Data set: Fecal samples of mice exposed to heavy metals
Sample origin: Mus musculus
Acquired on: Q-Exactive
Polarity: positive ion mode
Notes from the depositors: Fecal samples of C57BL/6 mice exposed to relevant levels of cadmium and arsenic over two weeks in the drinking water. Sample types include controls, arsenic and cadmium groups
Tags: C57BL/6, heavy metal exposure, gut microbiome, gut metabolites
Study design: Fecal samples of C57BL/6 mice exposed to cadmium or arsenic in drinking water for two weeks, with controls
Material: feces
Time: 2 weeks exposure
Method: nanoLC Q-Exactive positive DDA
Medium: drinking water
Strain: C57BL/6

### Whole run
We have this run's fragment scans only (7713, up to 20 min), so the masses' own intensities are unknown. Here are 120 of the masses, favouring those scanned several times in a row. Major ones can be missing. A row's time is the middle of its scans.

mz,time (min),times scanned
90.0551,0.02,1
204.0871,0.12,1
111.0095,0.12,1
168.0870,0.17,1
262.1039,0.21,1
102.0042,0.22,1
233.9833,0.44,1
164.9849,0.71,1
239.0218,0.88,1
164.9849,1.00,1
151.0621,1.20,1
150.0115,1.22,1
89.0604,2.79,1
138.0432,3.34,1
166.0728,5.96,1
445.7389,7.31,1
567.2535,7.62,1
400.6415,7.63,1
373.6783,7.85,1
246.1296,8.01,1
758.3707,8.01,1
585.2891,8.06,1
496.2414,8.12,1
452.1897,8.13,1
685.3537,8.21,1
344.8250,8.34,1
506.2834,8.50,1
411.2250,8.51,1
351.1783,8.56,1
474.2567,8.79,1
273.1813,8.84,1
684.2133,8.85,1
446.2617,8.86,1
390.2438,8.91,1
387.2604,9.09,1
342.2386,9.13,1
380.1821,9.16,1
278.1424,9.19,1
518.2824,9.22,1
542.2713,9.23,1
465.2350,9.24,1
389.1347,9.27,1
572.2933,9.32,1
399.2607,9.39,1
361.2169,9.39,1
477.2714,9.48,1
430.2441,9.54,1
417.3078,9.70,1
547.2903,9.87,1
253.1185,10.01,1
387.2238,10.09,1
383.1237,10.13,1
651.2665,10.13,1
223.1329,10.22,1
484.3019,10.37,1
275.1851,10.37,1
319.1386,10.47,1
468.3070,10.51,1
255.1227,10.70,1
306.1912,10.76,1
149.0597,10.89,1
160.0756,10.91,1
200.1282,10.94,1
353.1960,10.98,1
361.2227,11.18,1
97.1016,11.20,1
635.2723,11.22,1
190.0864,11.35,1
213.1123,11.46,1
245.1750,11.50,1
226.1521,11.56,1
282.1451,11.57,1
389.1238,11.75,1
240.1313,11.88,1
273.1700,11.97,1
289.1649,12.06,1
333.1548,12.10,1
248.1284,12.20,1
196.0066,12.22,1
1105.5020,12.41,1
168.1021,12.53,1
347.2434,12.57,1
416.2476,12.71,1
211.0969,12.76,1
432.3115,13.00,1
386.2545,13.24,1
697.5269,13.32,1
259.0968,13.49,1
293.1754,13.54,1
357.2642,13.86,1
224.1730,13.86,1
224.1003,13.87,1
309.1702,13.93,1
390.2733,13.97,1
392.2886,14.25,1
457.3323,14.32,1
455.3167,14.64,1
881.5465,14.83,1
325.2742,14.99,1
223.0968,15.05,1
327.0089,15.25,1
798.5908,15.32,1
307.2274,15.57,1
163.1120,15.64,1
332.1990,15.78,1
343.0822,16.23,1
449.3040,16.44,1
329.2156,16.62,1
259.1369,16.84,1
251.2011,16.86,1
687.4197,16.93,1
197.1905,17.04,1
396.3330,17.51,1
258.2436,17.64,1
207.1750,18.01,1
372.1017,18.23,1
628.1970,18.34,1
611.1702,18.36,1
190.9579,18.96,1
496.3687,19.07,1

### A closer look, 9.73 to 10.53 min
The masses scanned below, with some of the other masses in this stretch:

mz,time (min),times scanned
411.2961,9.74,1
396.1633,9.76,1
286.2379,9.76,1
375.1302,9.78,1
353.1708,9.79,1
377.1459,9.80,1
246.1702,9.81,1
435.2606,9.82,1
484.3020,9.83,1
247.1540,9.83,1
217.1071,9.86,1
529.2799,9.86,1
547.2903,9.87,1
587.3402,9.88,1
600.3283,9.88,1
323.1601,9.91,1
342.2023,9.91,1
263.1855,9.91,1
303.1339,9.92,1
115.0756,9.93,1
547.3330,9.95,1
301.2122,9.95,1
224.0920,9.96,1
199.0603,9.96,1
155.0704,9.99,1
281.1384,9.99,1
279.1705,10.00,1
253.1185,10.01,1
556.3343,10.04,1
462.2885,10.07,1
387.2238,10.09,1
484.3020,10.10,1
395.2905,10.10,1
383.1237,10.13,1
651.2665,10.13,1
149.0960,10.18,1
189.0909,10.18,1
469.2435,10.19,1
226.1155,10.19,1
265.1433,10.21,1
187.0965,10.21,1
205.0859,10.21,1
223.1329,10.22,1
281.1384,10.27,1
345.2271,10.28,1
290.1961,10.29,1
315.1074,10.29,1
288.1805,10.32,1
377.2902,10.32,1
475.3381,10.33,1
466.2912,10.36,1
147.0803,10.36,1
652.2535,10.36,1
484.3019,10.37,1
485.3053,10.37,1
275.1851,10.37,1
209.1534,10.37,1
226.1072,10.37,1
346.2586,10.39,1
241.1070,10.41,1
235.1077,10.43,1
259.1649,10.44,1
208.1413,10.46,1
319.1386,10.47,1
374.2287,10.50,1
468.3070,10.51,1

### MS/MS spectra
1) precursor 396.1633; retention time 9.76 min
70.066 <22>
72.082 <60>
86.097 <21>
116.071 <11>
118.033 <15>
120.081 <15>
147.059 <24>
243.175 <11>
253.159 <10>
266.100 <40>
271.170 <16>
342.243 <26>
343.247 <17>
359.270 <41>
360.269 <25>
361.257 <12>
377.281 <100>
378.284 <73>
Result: By mass alone: 120.081 C8H10N+, 116.071 C5H10NO2+, 86.097 C5H12N+, 72.082 C4H10N+, 70.066 C4H8N+.

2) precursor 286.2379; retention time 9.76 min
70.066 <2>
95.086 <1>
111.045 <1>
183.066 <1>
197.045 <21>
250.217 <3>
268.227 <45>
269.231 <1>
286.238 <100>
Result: Ion C16H32NO3+, likely [M+H]+ of C16H31NO3; structure open.
Peak assignments: 286.238 C16H32NO3+ precursor; 268.227 C16H30NO2+; 250.217 C16H28NO+
Structure candidates for C16H31NO3 [M+H]+, most likely first: 0.14 CC1NC(CCCCCCCCCC(=O)O)CCC1O (in silico); 0.86 none of these

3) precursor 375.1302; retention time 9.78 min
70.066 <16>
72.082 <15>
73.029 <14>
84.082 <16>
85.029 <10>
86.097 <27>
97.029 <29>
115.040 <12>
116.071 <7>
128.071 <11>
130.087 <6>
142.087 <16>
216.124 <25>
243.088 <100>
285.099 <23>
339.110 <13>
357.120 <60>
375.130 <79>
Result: Ion C17H19N4O6+, likely [M+H]+ of C17H18N4O6; structure open. Class: Pteridines and derivatives.
Peak assignments: 375.130 C17H19N4O6+ precursor; 357.120 C17H17N4O5+; 339.110 C17H15N4O4+; 285.099 C14H13N4O3+; 142.087 C7H12NO2+; 130.087 C6H12NO2+; 128.071 C6H10NO2+; 116.071 C5H10NO2+; 115.040 C5H7O3+; 97.029 C5H5O2+; 86.097 C5H12N+; 85.029 C4H5O2+; 84.082 C5H10N+; 73.029 C3H5O2+; 72.082 C4H10N+; 70.066 C4H8N+

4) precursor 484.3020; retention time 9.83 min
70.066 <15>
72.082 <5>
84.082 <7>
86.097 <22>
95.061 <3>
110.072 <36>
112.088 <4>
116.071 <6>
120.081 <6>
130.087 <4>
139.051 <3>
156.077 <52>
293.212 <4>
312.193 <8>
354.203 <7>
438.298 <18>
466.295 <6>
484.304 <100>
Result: Tentative composition C24H42N3O7+.
Peak assignments: 484.304 C24H42N3O7+ precursor; 466.295 C24H40N3O6+; 438.298 C23H40N3O5+; 354.203 C17H28N3O5+; 312.193 C15H26N3O4+; 293.212 C18H29O3+; 156.077 C6H10N3O2+; 139.051 C6H7N2O2+; 130.087 C6H12NO2+; 120.081 C8H10N+; 116.071 C5H10NO2+; 112.088 C5H10N3+; 110.072 C5H8N3+; 95.061 C5H7N2+; 86.097 C5H12N+; 84.082 C5H10N+; 72.082 C4H10N+; 70.066 C4H8N+

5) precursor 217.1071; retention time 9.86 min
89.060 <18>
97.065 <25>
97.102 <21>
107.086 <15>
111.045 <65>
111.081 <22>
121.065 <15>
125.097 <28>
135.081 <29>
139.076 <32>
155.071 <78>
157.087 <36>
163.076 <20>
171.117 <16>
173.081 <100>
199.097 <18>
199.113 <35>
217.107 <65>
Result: Tentative composition C10H17O5+.
Peak assignments: 217.107 C10H17O5+ precursor; 199.097 C10H15O4+; 173.081 C8H13O4+; 163.076 C10H11O2+; 157.087 C8H13O3+; 155.071 C8H11O3+; 139.076 C8H11O2+; 135.081 C9H11O+; 125.097 C8H13O+; 121.065 C8H9O+; 111.081 C7H11O+; 111.045 C6H7O2+; 107.086 C8H11+; 97.102 C7H13+; 97.065 C6H9O+; 89.060 C4H9O2+

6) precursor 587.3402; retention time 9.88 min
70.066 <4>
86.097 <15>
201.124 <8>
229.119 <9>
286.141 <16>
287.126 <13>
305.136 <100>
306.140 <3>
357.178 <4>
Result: Ion C26H47N6O9+, likely [M+H]+ of C26H46N6O9; structure open. Class: Carboxylic acids and derivatives. This scan alone may not settle the call.
Peak assignments: 357.178 C15H25N4O6+; 286.141 C12H20N3O5+; 229.119 C10H17N2O4+; 201.124 C9H17N2O3+; 86.097 C5H12N+; 70.066 C4H8N+

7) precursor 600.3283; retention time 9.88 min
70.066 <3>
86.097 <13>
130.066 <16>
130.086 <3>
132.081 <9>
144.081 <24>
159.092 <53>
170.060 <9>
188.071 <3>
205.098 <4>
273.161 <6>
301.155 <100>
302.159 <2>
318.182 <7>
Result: Tentative composition C27H46N5O10+. Another ion of the same compound would help confirm this.
Peak assignments: 318.182 C17H24N3O3+; 301.155 C17H21N2O3+; 273.161 C16H21N2O2+; 170.060 C11H8NO+; 159.092 C10H11N2+; 144.081 C10H10N+; 132.081 C9H10N+; 130.066 C9H8N+; 86.097 C5H12N+

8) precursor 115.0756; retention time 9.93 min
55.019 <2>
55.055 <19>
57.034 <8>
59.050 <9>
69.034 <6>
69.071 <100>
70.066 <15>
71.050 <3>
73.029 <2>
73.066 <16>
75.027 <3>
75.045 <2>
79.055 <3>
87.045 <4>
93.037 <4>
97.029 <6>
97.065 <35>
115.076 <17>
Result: Losses from the precursor: H2O to 97.065, C2H2O to 73.066, CH2O2 to 69.071, C2H4O2 to 55.055. By mass alone: 97.065 C6H9O+, 73.066 C4H9O+, 70.066 C4H8N+, 69.071 C5H9+, 69.034 C4H5O+, 59.050 C3H7O+, 57.034 C3H5O+, 55.055 C4H7+.

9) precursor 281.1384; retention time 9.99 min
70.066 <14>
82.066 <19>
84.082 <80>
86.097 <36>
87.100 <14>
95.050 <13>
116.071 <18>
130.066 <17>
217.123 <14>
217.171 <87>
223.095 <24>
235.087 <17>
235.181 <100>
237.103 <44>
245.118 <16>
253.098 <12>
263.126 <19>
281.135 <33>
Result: Losses from the precursor: 2 H2O to 245.118, CH2O2 + H2O to 217.123. By mass alone: 130.066 C9H8N+, 116.071 C5H10NO2+, 95.050 C6H7O+, 86.097 C5H12N+, 84.082 C5H10N+, 82.066 C5H8N+, 70.066 C4H8N+.

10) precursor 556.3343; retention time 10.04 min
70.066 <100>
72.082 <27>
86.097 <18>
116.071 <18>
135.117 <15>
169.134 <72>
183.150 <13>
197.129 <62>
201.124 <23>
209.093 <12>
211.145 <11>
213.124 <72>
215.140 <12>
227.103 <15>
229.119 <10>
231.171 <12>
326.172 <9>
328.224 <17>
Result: Tentative composition C26H46N5O8+.
Peak assignments: 328.224 C16H30N3O4+; 326.172 C15H24N3O5+; 231.171 C11H23N2O3+; 229.119 C10H17N2O4+; 227.103 C10H15N2O4+; 215.140 C10H19N2O3+; 213.124 C10H17N2O3+; 211.145 C11H19N2O2+; 209.093 C10H13N2O3+; 201.124 C9H17N2O3+; 197.129 C10H17N2O2+; 183.150 C10H19N2O+; 169.134 C9H17N2O+; 135.117 C10H15+; 116.071 C5H10NO2+; 86.097 C5H12N+; 72.082 C4H10N+; 70.066 C4H8N+
Structure candidates for C26H45N5O8 [M+H]+, most likely first: 0.08 CC(C)CC(NC(=O)C(CC(C)C)NC(=O)C1CCCN1C(=O)C(N)C(C)C)C(=O)NC(CC(=O)O)C(=O)O; 0.05 CC(C)CC(NC(=O)C(NC(=O)C1CCCN1C(=O)C(CCC(=O)O)NC(=O)C(N)C(C)C)C(C)C)C(=O)O (in silico); 0.04 CCC(C)C(NC(=O)C1CCCN1C(=O)C(N)C(C)C)C(=O)NC(CC(C)C)C(=O)NC(CC(=O)O)C(=O)O; 0.83 none of these

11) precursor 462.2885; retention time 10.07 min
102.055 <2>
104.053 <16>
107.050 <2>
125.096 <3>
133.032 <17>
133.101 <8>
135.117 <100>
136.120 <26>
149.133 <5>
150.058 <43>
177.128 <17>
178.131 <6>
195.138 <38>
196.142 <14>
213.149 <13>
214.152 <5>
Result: Tentative composition C23H44NO6S+. This scan alone may not settle the call.
Peak assignments: 213.149 C12H21O3+; 195.138 C12H19O2+; 177.128 C12H17O+; 150.058 C5H12NO2S+; 149.133 C11H17+; 135.117 C10H15+; 133.101 C10H13+; 133.032 C5H9O2S+; 104.053 C4H10NS+

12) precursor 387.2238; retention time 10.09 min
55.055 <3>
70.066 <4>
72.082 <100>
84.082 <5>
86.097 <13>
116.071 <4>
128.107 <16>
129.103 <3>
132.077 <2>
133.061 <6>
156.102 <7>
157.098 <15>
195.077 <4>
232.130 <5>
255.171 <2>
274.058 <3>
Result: Ion C17H31N4O6+, likely [M+H]+ of C17H30N4O6; structure open.
Peak assignments: 232.130 C9H18N3O4+; 157.098 C7H13N2O2+; 156.102 C8H14NO2+; 133.061 C4H9N2O3+; 128.107 C7H14NO+; 116.071 C5H10NO2+; 86.097 C5H12N+; 84.082 C5H10N+; 72.082 C4H10N+

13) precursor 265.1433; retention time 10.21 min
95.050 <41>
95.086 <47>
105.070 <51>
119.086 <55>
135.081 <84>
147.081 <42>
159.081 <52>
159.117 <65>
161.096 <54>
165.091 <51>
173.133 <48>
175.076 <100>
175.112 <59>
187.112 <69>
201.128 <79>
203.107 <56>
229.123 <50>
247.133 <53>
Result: Losses from the precursor: H2O to 247.133, 2 H2O to 229.123, CH2O2 + H2O to 201.128, C6H10O4 to 119.086. By mass alone: 173.133 C13H17+, 159.117 C12H15+, 119.086 C9H11+, 105.070 C8H9+, 95.086 C7H11+, 95.050 C6H7O+.

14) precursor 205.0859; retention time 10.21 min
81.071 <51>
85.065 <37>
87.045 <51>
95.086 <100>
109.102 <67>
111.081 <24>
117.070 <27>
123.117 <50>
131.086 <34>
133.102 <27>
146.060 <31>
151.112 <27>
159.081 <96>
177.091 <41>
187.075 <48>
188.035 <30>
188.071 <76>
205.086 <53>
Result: The ion is C12H13O3+.
Peak assignments: 205.086 C12H13O3+ precursor; 187.075 C12H11O2+; 177.091 C11H13O2+; 159.081 C11H11O+; 133.102 C10H13+; 131.086 C10H11+; 117.070 C9H9+; 87.045 C4H7O2+; 85.065 C5H9O+; 81.071 C6H9+

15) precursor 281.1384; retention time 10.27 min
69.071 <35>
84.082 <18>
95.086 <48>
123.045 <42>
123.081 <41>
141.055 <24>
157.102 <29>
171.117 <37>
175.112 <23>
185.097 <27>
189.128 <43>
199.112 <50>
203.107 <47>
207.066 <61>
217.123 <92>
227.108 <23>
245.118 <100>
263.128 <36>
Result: Losses from the precursor: H2O to 263.128, 2 H2O to 245.118, 3 H2O to 227.108, CH2O2 + H2O to 217.123. By mass alone: 171.117 C13H15+, 157.102 C12H13+, 123.081 C8H11O+, 123.045 C7H7O2+, 95.086 C7H11+, 84.082 C5H10N+, 69.071 C5H9+.

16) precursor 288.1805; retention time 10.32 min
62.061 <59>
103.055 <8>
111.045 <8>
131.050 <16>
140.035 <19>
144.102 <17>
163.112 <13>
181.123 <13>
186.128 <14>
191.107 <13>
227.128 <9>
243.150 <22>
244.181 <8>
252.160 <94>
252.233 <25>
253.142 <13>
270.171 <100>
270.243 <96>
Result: Ion C14H26NO5+, likely [M+H]+ of C14H25NO5; structure open.
Peak assignments: 270.171 C14H24NO4+; 252.160 C14H22NO3+; 227.128 C12H19O4+; 191.107 C12H15O2+; 186.128 C13H16N+; 181.123 C11H17O2+; 163.112 C11H15O+; 144.102 C7H14NO2+; 140.035 C6H6NO3+; 131.050 C9H7O+; 111.045 C6H7O2+; 103.055 C8H7+; 62.061 C2H8NO+
Structure candidates for C14H25NO5 [M+H]+, most likely first: 0.16 O=C(O)CCCCCCCC(=O)CCC(=O)NCCO; 0.84 none of these

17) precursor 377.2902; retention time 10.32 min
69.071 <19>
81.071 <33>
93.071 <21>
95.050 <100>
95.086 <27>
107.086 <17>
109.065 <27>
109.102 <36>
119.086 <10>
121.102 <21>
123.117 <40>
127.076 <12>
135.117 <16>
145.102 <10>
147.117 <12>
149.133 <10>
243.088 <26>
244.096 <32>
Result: Formula candidates: C20H41O6+, score 0.69. Top candidate: [M+H]+ of C20H40O6. Under C20H41O6+: assigned ions: 149.133 C11H17+, 147.117 C11H15+, 145.102 C11H13+, 135.117 C10H15+, 127.076 C7H11O2+, 123.117 C9H15+, 121.102 C9H13+, 119.086 C9H11+, 109.102 C8H13+, 109.065 C7H9O+, 107.086 C8H11+, 95.086 C7H11+, 95.050 C6H7O+, 93.071 C7H9+, 81.071 C6H9+, 69.071 C5H9+. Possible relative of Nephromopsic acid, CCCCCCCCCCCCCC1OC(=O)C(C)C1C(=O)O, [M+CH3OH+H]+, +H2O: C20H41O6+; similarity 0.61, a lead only.

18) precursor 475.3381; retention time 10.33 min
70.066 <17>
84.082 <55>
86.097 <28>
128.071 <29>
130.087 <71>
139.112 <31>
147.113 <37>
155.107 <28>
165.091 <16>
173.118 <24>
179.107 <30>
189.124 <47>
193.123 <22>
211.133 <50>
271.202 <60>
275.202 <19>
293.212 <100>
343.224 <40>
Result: Tentative composition C24H47N2O7+.
Peak assignments: 343.224 C17H31N2O5+; 271.202 C14H27N2O3+; 211.133 C12H19O3+; 193.123 C12H17O2+; 189.124 C8H17N2O3+; 179.107 C11H15O2+; 173.118 C9H17O3+; 165.091 C10H13O2+; 155.107 C9H15O2+; 147.113 C6H15N2O2+; 139.112 C9H15O+; 130.087 C6H12NO2+; 128.071 C6H10NO2+; 86.097 C5H12N+; 84.082 C5H10N+; 70.066 C4H8N+

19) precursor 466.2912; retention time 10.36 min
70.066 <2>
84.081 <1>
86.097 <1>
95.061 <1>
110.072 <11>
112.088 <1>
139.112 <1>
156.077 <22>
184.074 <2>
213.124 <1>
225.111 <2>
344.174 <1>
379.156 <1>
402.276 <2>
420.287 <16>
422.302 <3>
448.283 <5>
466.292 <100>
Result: Tentative composition C24H40N3O6+. This scan alone may not settle the call.
Peak assignments: 466.292 C24H40N3O6+ precursor; 448.283 C24H38N3O5+; 422.302 C23H40N3O4+; 420.287 C23H38N3O4+; 402.276 C23H36N3O3+; 213.124 C10H17N2O3+; 156.077 C6H10N3O2+; 139.112 C9H15O+; 112.088 C5H10N3+; 110.072 C5H8N3+; 95.061 C5H7N2+; 86.097 C5H12N+; 84.081 C5H10N+; 70.066 C4H8N+

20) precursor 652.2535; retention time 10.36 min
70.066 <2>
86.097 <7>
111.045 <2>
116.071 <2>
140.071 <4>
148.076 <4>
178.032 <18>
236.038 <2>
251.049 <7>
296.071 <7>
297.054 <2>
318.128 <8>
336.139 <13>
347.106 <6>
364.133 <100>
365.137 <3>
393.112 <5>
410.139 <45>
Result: By mass alone: 86.097 C5H12N+. Formula candidates: C36H39NNaO9+, score 0.13.

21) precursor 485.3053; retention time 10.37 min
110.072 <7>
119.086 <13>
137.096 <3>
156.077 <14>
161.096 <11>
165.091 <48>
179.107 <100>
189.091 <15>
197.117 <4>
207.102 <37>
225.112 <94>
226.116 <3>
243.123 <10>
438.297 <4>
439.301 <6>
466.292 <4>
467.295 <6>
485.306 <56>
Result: By mass alone: 156.077 C6H10N3O2+, 119.086 C9H11+, 110.072 C5H8N3+.

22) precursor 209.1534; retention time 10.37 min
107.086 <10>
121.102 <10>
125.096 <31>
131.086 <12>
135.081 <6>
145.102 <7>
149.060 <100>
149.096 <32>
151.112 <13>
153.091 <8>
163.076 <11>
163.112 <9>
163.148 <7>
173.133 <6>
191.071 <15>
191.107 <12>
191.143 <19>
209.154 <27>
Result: Ion C13H21O2+, likely [M+H]+ of C13H20O2; structure open.

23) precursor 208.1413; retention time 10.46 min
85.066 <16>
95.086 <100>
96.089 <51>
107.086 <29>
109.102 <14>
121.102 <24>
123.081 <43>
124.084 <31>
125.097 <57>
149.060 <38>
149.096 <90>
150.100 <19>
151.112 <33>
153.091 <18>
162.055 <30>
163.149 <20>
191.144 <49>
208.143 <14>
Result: The ion is C13H19O2+. The selected precursor is its M+1 isotope peak.

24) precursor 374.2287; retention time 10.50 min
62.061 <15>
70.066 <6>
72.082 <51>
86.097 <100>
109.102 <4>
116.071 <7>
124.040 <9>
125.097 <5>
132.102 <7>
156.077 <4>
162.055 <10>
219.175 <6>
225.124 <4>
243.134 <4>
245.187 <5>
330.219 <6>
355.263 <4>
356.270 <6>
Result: Tentative composition C17H32N3O6+.
Peak assignments: 245.187 C12H25N2O3+; 243.134 C11H19N2O4+; 219.175 C15H23O+; 162.055 C9H8NO2+; 156.077 C6H10N3O2+; 132.102 C6H14NO2+; 125.097 C8H13O+; 124.040 C6H6NO2+; 116.071 C5H10NO2+; 86.097 C5H12N+; 72.082 C4H10N+; 70.066 C4H8N+; 62.061 C2H8NO+

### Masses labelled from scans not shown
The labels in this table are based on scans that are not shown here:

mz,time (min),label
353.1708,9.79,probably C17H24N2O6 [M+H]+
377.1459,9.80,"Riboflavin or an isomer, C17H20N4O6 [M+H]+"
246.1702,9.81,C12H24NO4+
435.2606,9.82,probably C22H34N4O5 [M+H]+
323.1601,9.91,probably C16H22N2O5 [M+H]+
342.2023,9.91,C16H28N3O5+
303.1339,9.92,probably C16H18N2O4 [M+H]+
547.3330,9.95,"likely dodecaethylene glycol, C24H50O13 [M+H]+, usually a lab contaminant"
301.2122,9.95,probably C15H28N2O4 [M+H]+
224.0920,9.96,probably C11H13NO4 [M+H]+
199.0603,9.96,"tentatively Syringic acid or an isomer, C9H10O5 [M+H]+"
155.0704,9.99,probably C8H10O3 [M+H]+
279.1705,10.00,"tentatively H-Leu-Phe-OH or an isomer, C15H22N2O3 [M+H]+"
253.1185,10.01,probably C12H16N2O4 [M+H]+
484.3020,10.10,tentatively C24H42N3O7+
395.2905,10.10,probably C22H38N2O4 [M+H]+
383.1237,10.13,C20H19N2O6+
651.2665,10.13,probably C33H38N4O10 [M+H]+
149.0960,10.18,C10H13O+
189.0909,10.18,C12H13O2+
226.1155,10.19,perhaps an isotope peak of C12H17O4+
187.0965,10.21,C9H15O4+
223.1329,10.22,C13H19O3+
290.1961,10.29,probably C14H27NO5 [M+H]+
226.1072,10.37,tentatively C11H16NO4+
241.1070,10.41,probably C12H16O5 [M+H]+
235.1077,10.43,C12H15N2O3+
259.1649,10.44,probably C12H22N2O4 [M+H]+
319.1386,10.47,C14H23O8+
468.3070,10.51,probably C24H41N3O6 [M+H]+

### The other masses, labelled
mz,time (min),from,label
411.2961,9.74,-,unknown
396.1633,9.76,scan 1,unknown
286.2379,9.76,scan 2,probably C16H31NO3 [M+H]+
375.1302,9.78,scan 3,probably C17H18N4O6 [M+H]+
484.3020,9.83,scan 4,tentatively C24H42N3O7+
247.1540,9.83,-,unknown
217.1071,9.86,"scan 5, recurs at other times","tentatively C10H17O5+ (perhaps background, or a peak's tail)"
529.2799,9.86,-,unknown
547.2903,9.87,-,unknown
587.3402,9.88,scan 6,probably C26H46N6O9 [M+H]+
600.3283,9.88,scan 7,tentatively C27H46N5O10+
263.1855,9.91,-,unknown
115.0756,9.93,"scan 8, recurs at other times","unknown (perhaps background, or a peak's tail)"
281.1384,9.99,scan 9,unknown
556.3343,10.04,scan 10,tentatively C26H46N5O8+
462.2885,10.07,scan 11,tentatively C23H44NO6S+
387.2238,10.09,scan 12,probably C17H30N4O6 [M+H]+
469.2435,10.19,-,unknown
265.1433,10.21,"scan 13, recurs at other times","unknown (perhaps background, or a peak's tail)"
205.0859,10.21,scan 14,C12H13O3+
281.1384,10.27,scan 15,unknown
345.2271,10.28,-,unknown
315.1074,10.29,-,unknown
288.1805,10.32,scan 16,probably C14H25NO5 [M+H]+
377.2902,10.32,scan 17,unknown
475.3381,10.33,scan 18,tentatively C24H47N2O7+
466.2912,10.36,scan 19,tentatively C24H40N3O6+
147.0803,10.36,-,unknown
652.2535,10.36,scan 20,unknown
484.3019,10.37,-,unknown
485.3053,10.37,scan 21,unknown
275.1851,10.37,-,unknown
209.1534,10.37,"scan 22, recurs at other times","probably C13H20O2 [M+H]+ (perhaps background, or a peak's tail)"
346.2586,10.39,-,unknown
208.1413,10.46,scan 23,perhaps an isotope peak of C13H19O2+
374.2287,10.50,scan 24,tentatively C17H32N3O6+